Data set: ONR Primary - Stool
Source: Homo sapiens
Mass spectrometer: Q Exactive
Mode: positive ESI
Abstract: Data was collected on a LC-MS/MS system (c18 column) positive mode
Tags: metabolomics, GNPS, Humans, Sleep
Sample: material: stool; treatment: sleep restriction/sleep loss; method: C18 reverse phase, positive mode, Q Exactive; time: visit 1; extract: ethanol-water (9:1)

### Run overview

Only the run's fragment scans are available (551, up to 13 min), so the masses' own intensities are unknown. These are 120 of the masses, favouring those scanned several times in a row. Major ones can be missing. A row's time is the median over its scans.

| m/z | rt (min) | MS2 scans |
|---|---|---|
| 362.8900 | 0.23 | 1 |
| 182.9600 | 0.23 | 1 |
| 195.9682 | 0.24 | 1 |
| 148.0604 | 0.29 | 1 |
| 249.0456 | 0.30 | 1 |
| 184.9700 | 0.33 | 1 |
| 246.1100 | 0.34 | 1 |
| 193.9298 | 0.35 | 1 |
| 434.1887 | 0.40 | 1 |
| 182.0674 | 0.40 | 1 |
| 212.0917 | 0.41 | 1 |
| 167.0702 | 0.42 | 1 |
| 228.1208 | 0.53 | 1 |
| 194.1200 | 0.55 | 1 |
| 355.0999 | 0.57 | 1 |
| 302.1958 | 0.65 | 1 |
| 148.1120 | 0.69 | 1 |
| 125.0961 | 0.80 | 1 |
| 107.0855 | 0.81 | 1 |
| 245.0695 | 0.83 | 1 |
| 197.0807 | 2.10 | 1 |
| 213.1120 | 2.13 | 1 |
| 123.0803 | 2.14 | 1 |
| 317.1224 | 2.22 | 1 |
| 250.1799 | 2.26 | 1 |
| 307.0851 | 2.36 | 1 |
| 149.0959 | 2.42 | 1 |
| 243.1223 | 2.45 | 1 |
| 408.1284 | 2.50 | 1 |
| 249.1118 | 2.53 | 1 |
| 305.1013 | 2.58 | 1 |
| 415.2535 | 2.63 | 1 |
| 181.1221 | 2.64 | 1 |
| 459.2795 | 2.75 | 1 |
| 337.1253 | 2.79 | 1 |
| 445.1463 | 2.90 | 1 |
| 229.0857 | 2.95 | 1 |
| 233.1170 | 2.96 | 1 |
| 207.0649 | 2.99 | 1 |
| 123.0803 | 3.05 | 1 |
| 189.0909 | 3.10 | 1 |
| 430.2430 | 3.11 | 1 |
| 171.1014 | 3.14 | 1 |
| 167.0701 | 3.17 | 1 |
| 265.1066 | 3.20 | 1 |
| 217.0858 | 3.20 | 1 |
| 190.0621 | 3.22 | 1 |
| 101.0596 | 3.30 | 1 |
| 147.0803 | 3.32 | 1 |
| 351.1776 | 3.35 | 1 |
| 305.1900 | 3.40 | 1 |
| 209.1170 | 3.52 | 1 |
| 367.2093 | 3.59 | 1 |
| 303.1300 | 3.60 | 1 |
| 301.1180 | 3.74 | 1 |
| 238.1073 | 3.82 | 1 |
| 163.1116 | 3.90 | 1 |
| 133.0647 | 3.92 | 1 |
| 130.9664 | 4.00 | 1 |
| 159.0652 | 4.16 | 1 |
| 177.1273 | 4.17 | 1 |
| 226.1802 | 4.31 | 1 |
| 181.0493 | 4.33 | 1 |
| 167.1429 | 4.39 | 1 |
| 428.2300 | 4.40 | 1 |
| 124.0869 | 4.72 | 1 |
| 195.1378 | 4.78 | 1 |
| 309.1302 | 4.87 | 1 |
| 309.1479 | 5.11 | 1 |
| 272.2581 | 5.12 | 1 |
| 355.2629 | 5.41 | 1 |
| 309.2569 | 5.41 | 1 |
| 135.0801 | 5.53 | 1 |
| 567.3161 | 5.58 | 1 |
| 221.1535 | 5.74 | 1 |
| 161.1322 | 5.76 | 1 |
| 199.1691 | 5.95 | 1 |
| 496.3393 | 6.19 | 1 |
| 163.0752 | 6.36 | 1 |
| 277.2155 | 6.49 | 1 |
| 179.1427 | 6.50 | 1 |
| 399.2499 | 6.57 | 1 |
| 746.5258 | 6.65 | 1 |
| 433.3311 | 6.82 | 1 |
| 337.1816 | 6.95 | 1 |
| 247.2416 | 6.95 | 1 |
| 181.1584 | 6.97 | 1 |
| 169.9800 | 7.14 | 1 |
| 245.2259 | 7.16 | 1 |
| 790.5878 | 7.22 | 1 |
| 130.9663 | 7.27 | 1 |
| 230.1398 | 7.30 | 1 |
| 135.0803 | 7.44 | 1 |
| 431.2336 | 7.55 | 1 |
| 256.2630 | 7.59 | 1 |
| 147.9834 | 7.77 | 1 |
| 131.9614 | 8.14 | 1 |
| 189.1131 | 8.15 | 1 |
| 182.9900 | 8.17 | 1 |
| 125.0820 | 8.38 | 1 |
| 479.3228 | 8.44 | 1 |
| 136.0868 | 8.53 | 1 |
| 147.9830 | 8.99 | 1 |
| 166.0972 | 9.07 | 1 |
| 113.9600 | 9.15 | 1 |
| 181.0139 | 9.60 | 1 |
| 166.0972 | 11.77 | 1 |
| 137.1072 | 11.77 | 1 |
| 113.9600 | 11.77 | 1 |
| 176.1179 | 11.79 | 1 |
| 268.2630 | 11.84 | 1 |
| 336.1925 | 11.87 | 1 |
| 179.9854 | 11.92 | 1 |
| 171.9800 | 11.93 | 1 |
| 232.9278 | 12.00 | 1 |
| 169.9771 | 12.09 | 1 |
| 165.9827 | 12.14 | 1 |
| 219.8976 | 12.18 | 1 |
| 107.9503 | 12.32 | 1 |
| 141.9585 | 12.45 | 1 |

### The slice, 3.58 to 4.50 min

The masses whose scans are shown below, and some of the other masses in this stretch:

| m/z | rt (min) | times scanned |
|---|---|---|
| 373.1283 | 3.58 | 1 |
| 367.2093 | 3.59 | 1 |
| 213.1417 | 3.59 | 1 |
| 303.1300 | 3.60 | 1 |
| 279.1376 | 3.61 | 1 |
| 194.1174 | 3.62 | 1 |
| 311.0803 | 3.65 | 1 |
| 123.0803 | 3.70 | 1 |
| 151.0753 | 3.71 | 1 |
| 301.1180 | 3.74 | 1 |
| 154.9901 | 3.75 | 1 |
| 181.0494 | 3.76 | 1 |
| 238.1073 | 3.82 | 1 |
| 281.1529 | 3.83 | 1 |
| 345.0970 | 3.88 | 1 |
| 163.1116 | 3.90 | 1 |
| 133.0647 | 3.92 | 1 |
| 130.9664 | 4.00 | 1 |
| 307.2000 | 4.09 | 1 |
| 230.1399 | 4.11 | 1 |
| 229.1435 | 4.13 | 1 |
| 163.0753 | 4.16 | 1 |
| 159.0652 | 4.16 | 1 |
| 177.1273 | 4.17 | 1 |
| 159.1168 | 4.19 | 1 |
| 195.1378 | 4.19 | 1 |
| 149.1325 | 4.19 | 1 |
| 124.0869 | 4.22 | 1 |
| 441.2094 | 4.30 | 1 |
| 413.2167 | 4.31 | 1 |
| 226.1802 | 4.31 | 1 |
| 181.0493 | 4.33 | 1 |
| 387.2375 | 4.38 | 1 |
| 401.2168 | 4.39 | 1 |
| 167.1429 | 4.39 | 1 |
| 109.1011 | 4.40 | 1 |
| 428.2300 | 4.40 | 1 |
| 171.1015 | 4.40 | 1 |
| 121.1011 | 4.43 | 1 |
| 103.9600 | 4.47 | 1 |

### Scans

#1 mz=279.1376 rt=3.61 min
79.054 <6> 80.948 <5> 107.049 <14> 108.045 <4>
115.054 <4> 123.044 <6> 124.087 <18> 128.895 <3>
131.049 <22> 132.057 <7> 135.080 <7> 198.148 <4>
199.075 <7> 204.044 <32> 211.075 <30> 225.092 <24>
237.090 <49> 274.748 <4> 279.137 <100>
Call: The ion is C19H19O2+. This ion alone may not settle the call.
Assigned peaks:
- 79.054 C6H7+
- 107.049 C7H7O+
- 115.054 C9H7+
- 123.044 C7H7O2+
- 131.049 C9H7O+
- 132.057 C9H8O+•
- 135.080 C9H11O+
- 199.075 C13H11O2+ (loss of C6H8)
- 211.075 C14H11O2+ (loss of C5H8)
- 225.092 C15H13O2+ (loss of C4H6)
- 237.090 C16H13O2+ (loss of C3H6)
- 279.137 C19H19O2+ (precursor)

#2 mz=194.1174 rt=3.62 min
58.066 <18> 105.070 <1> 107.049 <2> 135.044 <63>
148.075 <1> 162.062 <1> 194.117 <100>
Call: Likely formula C11H16NO2 ([M]+, ion C11H16NO2+).
Assigned peaks:
- 58.066 C3H8N+
- 135.044 C8H7O2+ (loss of C3H9N)
- 194.117 C11H16NO2+ (precursor)
Possible structures for C11H16NO2 [M]+ (probability):
- (4-carboxyphenyl)methyl-trimethylazanium, C[N+](C)(C)Cc1ccc(C(=O)O)cc1, p=0.54
- (3-carboxyphenyl)methyl-trimethylazanium, C[N+](C)(C)Cc1cccc(C(=O)O)c1, p=0.06
- none of these, p=0.40

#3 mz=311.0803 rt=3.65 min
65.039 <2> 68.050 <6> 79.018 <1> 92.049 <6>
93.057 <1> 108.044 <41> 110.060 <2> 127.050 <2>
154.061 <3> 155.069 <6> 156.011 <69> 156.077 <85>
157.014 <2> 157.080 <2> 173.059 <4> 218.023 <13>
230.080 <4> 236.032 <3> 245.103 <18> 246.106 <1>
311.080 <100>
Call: Putatively Sulfadimethoxine (C12H14N4O4S, [M+H]+): O=S(=O)(Nc1cc(OC)nc(OC)n1)c1ccc(N)cc1.
Assigned peaks:
- 65.039 C5H5+
- 92.049 C6H6N+ (piece *c1ccc(N)cc1)
- 108.044 C6H6NO+
- 110.060 C6H8NO+
- 127.050 C5H7N2O2+
- 154.061 C6H8N3O2+ (piece *Nc1cc(OC)nc(OC)n1)
- 156.011 C6H6NO2S+ (piece *S(=O)(=O)c1ccc(N)cc1)
- 156.077 C6H10N3O2+ (piece *Nc1cc(OC)nc(OC)n1)
- 218.023 C6H8N3O4S+ (piece *S(=O)(=O)Nc1cc(OC)nc(OC)n1)
- 245.103 C12H13N4O2+ (loss of H2O2S)
- 311.080 C12H15N4O4S+ (precursor)

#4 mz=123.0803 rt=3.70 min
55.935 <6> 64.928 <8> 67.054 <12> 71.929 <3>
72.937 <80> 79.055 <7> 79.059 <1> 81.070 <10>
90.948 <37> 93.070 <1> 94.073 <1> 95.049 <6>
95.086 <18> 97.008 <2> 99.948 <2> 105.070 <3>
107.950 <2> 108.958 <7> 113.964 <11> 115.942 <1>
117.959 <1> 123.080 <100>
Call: Likely formula C8H10O ([M+H]+, ion C8H11O+).

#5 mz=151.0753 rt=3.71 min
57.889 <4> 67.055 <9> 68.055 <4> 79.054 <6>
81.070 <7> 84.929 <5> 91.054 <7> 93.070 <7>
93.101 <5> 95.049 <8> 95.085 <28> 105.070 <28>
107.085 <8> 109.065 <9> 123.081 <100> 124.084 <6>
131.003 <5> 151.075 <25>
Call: The ion is C9H11O2+.
Assigned peaks:
- 67.055 C5H7+ (loss of C4H4O2)
- 79.054 C6H7+ (loss of C3H4O2)
- 81.070 C6H9+ (loss of C3H2O2)
- 91.054 C7H7+ (loss of C2H4O2)
- 93.070 C7H9+ (loss of C2H2O2)
- 95.049 C6H7O+ (loss of C3H4O)
- 95.085 C7H11+ (loss of C2O2)
- 105.070 C8H9+ (loss of CH2O2)
- 107.085 C8H11+ (loss of CO2)
- 109.065 C7H9O+ (loss of C2H2O)
- 123.081 C8H11O+ (loss of CO)
- 151.075 C9H11O2+ (precursor)
Possible structures for C9H12O3 [M+H-H2O]+ (probability):
- 4-(cyclopenten-1-yl)-4-oxobutanoic acid, O=C(O)CCC(=O)C1=CCCC1, p=0.12
- 3-(4-oxocyclohex-2-en-1-yl)propanoic acid, O=C(O)CCC1C=CC(=O)CC1, p=0.08
- none of these, p=0.80

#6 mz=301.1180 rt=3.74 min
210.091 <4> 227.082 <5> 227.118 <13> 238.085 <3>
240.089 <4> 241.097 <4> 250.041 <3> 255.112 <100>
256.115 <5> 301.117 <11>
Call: Likely formula C16H16N2O4 ([M+H]+, ion C16H17N2O4+).
Assigned peaks:
- 227.082 C13H11N2O2+ (loss of C3H6O2)
- 227.118 C14H15N2O+ (loss of C2H2O3)
- 241.097 C14H13N2O2+ (loss of C2H4O2)
- 255.112 C15H15N2O2+ (loss of CH2O2)
- 301.117 C16H17N2O4+ (precursor)
Possible structures for C16H16N2O4 [M+H]+ (probability):
- C=CC1=C(C)C(=CC2=C(C)C(=CCC(=O)O)C(=O)N2)NC1=O (in silico), p=0.05
- C=CC1=C(C)C(=O)NC1=CC1=C(C)C(=CCC(=O)O)C(=O)N1 (in silico), p=0.05
- none of these, p=0.90

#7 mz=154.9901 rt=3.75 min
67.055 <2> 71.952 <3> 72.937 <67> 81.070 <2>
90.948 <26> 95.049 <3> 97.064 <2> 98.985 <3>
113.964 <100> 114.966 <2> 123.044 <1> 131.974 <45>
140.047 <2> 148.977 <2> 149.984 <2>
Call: Reads as inorganic or metal-containing ion.

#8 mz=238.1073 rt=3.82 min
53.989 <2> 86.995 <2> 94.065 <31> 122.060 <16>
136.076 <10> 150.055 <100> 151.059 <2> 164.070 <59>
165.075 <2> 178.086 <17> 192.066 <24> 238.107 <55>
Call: The ion is C12H16NO4+.
Assigned peaks:
- 94.065 C6H8N+
- 122.060 C7H8NO+
- 136.076 C8H10NO+
- 150.055 C8H8NO2+ (loss of C4H8O2)
- 164.070 C9H10NO2+ (loss of C3H6O2)
- 178.086 C10H12NO2+ (loss of C2H4O2)
- 192.066 C10H10NO3+ (loss of C2H6O)
- 238.107 C12H16NO4+ (precursor)

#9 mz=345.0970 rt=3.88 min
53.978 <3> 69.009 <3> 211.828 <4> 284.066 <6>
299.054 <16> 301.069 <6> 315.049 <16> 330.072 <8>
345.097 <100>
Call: Likely formula C18H16O7 ([M+H]+, ion C18H17O7+).
Assigned peaks:
- 284.066 C16H12O5+•
- 299.054 C16H11O6+ (loss of C2H6O)
- 315.049 C16H11O7+ (loss of C2H6)
- 330.072 C17H14O7+•
- 345.097 C18H17O7+ (precursor)
Possible structures (probability):
- Cirsilineol, COc1cc(-c2cc(=O)c3c(O)c(OC)c(OC)cc3o2)ccc1O as [M+H]+, p=0.31
- 2-(3,4,5-trimethoxyphenyl)chromenylium-3,5,7-triol, COc1cc(-c2[o+]c3cc(O)cc(O)c3cc2O)cc(OC)c1OC as [M]+, p=0.11
- Eupatorin, COc1ccc(-c2cc(=O)c3c(O)c(OC)c(OC)cc3o2)cc1O as [M+H]+, p=0.07
- Pachypodol, COc1cc(O)c2c(=O)c(OC)c(-c3ccc(O)c(OC)c3)oc2c1 as [M+H]+, p=0.05
- none of these, p=0.46

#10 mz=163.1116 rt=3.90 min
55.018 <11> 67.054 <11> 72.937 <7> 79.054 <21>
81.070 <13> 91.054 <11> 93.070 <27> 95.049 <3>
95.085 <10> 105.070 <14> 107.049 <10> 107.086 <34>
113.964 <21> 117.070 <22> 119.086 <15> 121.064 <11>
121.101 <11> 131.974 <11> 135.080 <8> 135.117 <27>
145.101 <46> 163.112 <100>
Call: The ion is C11H15O+.
Assigned peaks:
- 55.018 C3H3O+
- 67.054 C5H7+ (loss of C6H8O)
- 79.054 C6H7+ (loss of C5H8O)
- 81.070 C6H9+ (loss of C5H6O)
- 91.054 C7H7+ (loss of C4H8O)
- 93.070 C7H9+ (loss of C4H6O)
- 95.049 C6H7O+ (loss of C5H8)
- 95.085 C7H11+ (loss of C4H4O)
- 105.070 C8H9+ (loss of C3H6O)
- 107.049 C7H7O+ (loss of C4H8)
- 107.086 C8H11+ (loss of C3H4O)
- 117.070 C9H9+ (loss of C2H6O)
- 119.086 C9H11+ (loss of C2H4O)
- 121.064 C8H9O+ (loss of C3H6)
- 121.101 C9H13+ (loss of C2H2O)
- 135.080 C9H11O+ (loss of C2H4)
- 135.117 C10H15+ (loss of CO)
- 145.101 C11H13+ (loss of H2O)
- 163.112 C11H15O+ (precursor)

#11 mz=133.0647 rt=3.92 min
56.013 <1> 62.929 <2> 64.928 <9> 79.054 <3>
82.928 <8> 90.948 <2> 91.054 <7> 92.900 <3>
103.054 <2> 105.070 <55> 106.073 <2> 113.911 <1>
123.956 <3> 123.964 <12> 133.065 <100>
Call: The ion is C9H9O+.
Assigned peaks:
- 79.054 C6H7+ (loss of C3H2O)
- 91.054 C7H7+ (loss of C2H2O)
- 105.070 C8H9+ (loss of CO)
- 133.065 C9H9O+ (precursor)
Possible structures (probability):
- indan-2-one, O=C1Cc2ccccc2C1 as [M+H]+, p=0.05
- Phenylacetylcarbinol, CC(=O)C(O)c1ccccc1 as [M+H-H2O]+, p=0.04
- 1-[4-(hydroxymethyl)phenyl]ethanone, CC(=O)c1ccc(CO)cc1 as [M+H-H2O]+, p=0.04
- none of these, p=0.87

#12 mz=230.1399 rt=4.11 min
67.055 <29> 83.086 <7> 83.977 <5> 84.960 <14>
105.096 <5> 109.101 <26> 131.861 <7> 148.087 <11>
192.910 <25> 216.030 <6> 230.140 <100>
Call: Tentative composition C12H16N5+. The call may need more than this one scan.
Assigned peaks:
- 67.055 C5H7+
- 83.086 C6H11+
- 109.101 C8H13+
- 148.087 C8H10N3+ (loss of C4H6N2)
- 230.140 C12H16N5+ (precursor)
Possible structures for C12H15N5 [M+H]+ (probability):
- Cc1cc(Nc2cc(C)nc(C)n2)nc(C)n1, p=0.22
- Cc1cc(Nc2nc(C)cc(C)n2)nc(C)n1 (in silico), p=0.03
- none of these, p=0.75

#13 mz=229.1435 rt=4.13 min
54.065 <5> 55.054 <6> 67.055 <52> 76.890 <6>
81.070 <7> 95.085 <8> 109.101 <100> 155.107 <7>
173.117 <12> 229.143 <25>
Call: Likely formula C12H20O4 ([M+H]+, ion C12H21O4+).
Assigned peaks:
- 55.054 C4H7+
- 67.055 C5H7+
- 81.070 C6H9+
- 95.085 C7H11+
- 109.101 C8H13+
- 155.107 C9H15O2+ (loss of C3H6O2)
- 173.117 C9H17O3+ (loss of C3H4O)
- 229.143 C12H21O4+ (precursor)

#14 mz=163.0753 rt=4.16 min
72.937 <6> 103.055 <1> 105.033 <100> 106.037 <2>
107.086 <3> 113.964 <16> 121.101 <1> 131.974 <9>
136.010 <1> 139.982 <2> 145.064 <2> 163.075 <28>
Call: The ion is C10H11O2+.
Assigned peaks:
- 105.033 C7H5O+ (loss of C3H6O)
- 163.075 C10H11O2+ (precursor)

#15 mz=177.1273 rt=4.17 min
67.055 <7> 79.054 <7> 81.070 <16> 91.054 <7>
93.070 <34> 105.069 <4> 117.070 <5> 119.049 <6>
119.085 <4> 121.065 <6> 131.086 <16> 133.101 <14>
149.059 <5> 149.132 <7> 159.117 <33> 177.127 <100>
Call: The ion is C12H17O+.
Assigned peaks:
- 67.055 C5H7+
- 79.054 C6H7+ (loss of C6H10O)
- 81.070 C6H9+ (loss of C6H8O)
- 91.054 C7H7+ (loss of C5H10O)
- 93.070 C7H9+ (loss of C5H8O)
- 105.069 C8H9+ (loss of C4H8O)
- 117.070 C9H9+ (loss of C3H8O)
- 119.049 C8H7O+ (loss of C4H10)
- 119.085 C9H11+ (loss of C3H6O)
- 121.065 C8H9O+ (loss of C4H8)
- 131.086 C10H11+ (loss of C2H6O)
- 133.101 C10H13+ (loss of C2H4O)
- 149.132 C11H17+ (loss of CO)
- 159.117 C12H15+ (loss of H2O)
- 177.127 C12H17O+ (precursor)

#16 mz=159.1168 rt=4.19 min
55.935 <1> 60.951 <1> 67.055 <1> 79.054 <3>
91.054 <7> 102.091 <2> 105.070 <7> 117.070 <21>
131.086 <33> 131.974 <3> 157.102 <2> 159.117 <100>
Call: The ion is C12H15+.
Assigned peaks:
- 67.055 C5H7+ (loss of C7H8)
- 79.054 C6H7+ (loss of C6H8)
- 91.054 C7H7+ (loss of C5H8)
- 105.070 C8H9+ (loss of C4H6)
- 117.070 C9H9+ (loss of C3H6)
- 131.086 C10H11+ (loss of C2H4)
- 159.117 C12H15+ (precursor)

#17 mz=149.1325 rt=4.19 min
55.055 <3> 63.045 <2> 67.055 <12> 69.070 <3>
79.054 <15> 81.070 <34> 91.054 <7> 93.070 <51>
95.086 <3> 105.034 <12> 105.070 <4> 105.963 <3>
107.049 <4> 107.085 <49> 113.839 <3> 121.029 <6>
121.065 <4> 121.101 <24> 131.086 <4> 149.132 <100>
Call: The ion is C11H17+.
Assigned peaks:
- 55.055 C4H7+ (loss of C7H10)
- 67.055 C5H7+ (loss of C6H10)
- 69.070 C5H9+ (loss of C6H8)
- 79.054 C6H7+ (loss of C5H10)
- 81.070 C6H9+ (loss of C5H8)
- 91.054 C7H7+ (loss of C4H10)
- 93.070 C7H9+ (loss of C4H8)
- 95.086 C7H11+ (loss of C4H6)
- 105.070 C8H9+ (loss of C3H8)
- 107.085 C8H11+ (loss of C3H6)
- 121.101 C9H13+ (loss of C2H4)
- 149.132 C11H17+ (precursor)

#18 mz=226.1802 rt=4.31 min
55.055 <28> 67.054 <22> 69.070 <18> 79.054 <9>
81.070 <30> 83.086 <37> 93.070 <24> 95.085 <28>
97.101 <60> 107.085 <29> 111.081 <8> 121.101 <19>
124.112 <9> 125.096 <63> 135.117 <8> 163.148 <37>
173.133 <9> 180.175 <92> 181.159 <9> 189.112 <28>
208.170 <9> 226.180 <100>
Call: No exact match. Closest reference: FA 13:1;O2 ([M+H-H2O]+ 227.1642), shifted by -0.9840 (+HN -O). 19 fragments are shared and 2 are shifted. That gives C13H24NO2+. Reads as O replaced by NH (such as acid to amide). The formula is firmer than the structure.
Assigned peaks:
- 55.055 C4H7+
- 67.054 C5H7+
- 69.070 C5H9+
- 79.054 C6H7+
- 81.070 C6H9+
- 83.086 C6H11+
- 93.070 C7H9+
- 95.085 C7H11+
- 97.101 C7H13+
- 107.085 C8H11+
- 111.081 C7H11O+
- 121.101 C9H13+
- 124.112 C8H14N+
- 125.096 C8H13O+
- 135.117 C10H15+ (loss of C3H9NO2)
- 163.148 C12H19+ (loss of CH5NO2)
- 180.175 C12H22N+ (loss of CH2O2)
- 181.159 C12H21O+ (loss of CH3NO)
- 226.180 C13H24NO2+ (precursor)

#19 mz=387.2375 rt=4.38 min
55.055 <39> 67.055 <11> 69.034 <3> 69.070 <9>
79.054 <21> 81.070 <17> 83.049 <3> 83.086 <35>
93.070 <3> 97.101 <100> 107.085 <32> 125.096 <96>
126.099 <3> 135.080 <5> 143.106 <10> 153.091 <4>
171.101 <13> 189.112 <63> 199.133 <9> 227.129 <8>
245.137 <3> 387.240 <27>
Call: The ion is C20H35O7+.
Assigned peaks:
- 55.055 C4H7+
- 67.055 C5H7+
- 69.070 C5H9+
- 79.054 C6H7+
- 81.070 C6H9+
- 83.086 C6H11+
- 97.101 C7H13+
- 107.085 C8H11+
- 125.096 C8H13O+
- 135.080 C9H11O+
- 143.106 C8H15O2+
- 171.101 C9H15O3+
- 189.112 C9H17O4+
- 199.133 C11H19O3+
- 227.129 C12H19O4+
- 387.240 C20H35O7+ (precursor)

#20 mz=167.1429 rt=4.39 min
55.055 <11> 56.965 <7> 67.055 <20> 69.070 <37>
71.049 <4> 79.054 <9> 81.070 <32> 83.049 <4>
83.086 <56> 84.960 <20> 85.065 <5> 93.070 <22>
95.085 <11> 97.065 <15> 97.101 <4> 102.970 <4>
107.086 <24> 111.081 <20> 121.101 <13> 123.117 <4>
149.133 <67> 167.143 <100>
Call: The ion is C11H19O+.
Assigned peaks:
- 55.055 C4H7+
- 67.055 C5H7+
- 69.070 C5H9+ (loss of C6H10O)
- 71.049 C4H7O+ (loss of C7H12)
- 79.054 C6H7+ (loss of C5H12O)
- 81.070 C6H9+ (loss of C5H10O)
- 83.049 C5H7O+ (loss of C6H12)
- 83.086 C6H11+ (loss of C5H8O)
- 85.065 C5H9O+ (loss of C6H10)
- 93.070 C7H9+ (loss of C4H10O)
- 95.085 C7H11+ (loss of C4H8O)
- 97.065 C6H9O+ (loss of C5H10)
- 97.101 C7H13+ (loss of C4H6O)
- 107.086 C8H11+ (loss of C3H8O)
- 111.081 C7H11O+ (loss of C4H8)
- 121.101 C9H13+ (loss of C2H6O)
- 123.117 C9H15+ (loss of C2H4O)
- 149.133 C11H17+ (loss of H2O)
- 167.143 C11H19O+ (precursor)

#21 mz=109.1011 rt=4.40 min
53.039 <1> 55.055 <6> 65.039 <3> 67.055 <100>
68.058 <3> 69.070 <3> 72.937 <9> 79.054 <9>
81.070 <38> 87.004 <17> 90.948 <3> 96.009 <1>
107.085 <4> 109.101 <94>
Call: The ion is C8H13+.
Assigned peaks:
- 55.055 C4H7+ (loss of C4H6)
- 67.055 C5H7+ (loss of C3H6)
- 79.054 C6H7+ (loss of C2H6)
- 81.070 C6H9+ (loss of C2H4)
- 109.101 C8H13+ (precursor)

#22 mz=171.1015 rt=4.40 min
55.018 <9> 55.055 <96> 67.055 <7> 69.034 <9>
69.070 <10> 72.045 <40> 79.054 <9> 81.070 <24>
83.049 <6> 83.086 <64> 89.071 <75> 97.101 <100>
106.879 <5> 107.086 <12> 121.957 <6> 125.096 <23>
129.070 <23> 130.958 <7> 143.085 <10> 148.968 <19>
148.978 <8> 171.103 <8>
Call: The ion is C9H15O3+. Class: Lactones.
Assigned peaks:
- 55.018 C3H3O+
- 55.055 C4H7+
- 67.055 C5H7+
- 69.034 C4H5O+
- 69.070 C5H9+
- 79.054 C6H7+ (loss of C3H8O3)
- 81.070 C6H9+ (loss of C3H6O3)
- 83.049 C5H7O+ (loss of C4H8O2)
- 83.086 C6H11+ (loss of C3H4O3)
- 97.101 C7H13+ (loss of C2H2O3)
- 107.086 C8H11+ (loss of CH2O2 + H2O)
- 125.096 C8H13O+ (loss of CH2O2)
- 171.103 C9H15O3+ (precursor)

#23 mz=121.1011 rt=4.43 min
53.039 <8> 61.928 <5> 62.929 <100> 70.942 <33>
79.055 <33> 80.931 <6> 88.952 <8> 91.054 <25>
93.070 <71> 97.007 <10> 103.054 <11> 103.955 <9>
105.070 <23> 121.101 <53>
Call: The ion is C9H13+.
Assigned peaks:
- 53.039 C4H5+ (loss of C5H8)
- 79.055 C6H7+ (loss of C3H6)
- 91.054 C7H7+ (loss of C2H6)
- 93.070 C7H9+ (loss of C2H4)
- 105.070 C8H9+ (loss of CH4)
- 121.101 C9H13+ (precursor)

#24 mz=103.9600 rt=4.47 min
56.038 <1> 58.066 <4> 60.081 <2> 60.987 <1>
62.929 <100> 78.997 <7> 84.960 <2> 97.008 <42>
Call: Reads as inorganic or metal-containing ion.

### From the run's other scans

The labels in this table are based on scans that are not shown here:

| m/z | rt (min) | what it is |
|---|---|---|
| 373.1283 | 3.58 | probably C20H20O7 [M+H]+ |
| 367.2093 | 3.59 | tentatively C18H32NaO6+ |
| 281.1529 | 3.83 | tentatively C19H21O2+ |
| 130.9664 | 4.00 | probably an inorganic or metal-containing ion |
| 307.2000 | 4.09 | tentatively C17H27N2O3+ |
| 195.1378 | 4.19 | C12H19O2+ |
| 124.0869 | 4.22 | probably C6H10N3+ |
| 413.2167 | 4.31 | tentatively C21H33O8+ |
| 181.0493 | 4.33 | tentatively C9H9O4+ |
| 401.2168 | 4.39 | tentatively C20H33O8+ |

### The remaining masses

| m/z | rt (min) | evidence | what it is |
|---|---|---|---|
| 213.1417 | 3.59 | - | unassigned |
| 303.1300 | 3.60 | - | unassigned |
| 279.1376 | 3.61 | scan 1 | probably C19H19O2+ |
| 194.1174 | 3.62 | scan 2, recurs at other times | probably C11H16NO2 [M]+ (perhaps background, or a peak's tail) |
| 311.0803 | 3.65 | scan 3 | putatively Sulfadimethoxine, C12H14N4O4S [M+H]+, often an added standard |
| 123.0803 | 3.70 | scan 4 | probably C8H10O [M+H]+ |
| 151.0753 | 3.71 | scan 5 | C9H11O2+ |
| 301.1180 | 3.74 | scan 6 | probably C16H16N2O4 [M+H]+ |
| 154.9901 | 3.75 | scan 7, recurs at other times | probably an inorganic or metal-containing ion (perhaps background, or a peak's tail) |
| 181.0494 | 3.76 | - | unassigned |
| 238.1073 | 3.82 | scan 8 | C12H16NO4+ |
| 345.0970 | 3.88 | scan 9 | probably C18H16O7 [M+H]+ |
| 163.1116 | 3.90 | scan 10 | C11H15O+ |
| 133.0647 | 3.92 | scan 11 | C9H9O+ |
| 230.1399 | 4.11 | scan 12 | tentatively C12H16N5+ |
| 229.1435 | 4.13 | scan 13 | probably C12H20O4 [M+H]+ |
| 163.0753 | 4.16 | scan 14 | C10H11O2+ |
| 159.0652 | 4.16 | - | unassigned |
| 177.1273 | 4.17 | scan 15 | C12H17O+ |
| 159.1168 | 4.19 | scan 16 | C12H15+ |
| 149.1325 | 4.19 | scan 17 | C11H17+ |
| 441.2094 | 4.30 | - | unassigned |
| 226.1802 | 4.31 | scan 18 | C13H24NO2+ |
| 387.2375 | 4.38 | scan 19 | C20H35O7+ |
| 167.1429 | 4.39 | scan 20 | C11H19O+ |
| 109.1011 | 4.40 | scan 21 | C8H13+ |
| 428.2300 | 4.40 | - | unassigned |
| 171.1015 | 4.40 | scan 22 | C9H15O3+ |
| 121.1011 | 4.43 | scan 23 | C9H13+ |
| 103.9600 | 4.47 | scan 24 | probably an inorganic or metal-containing ion |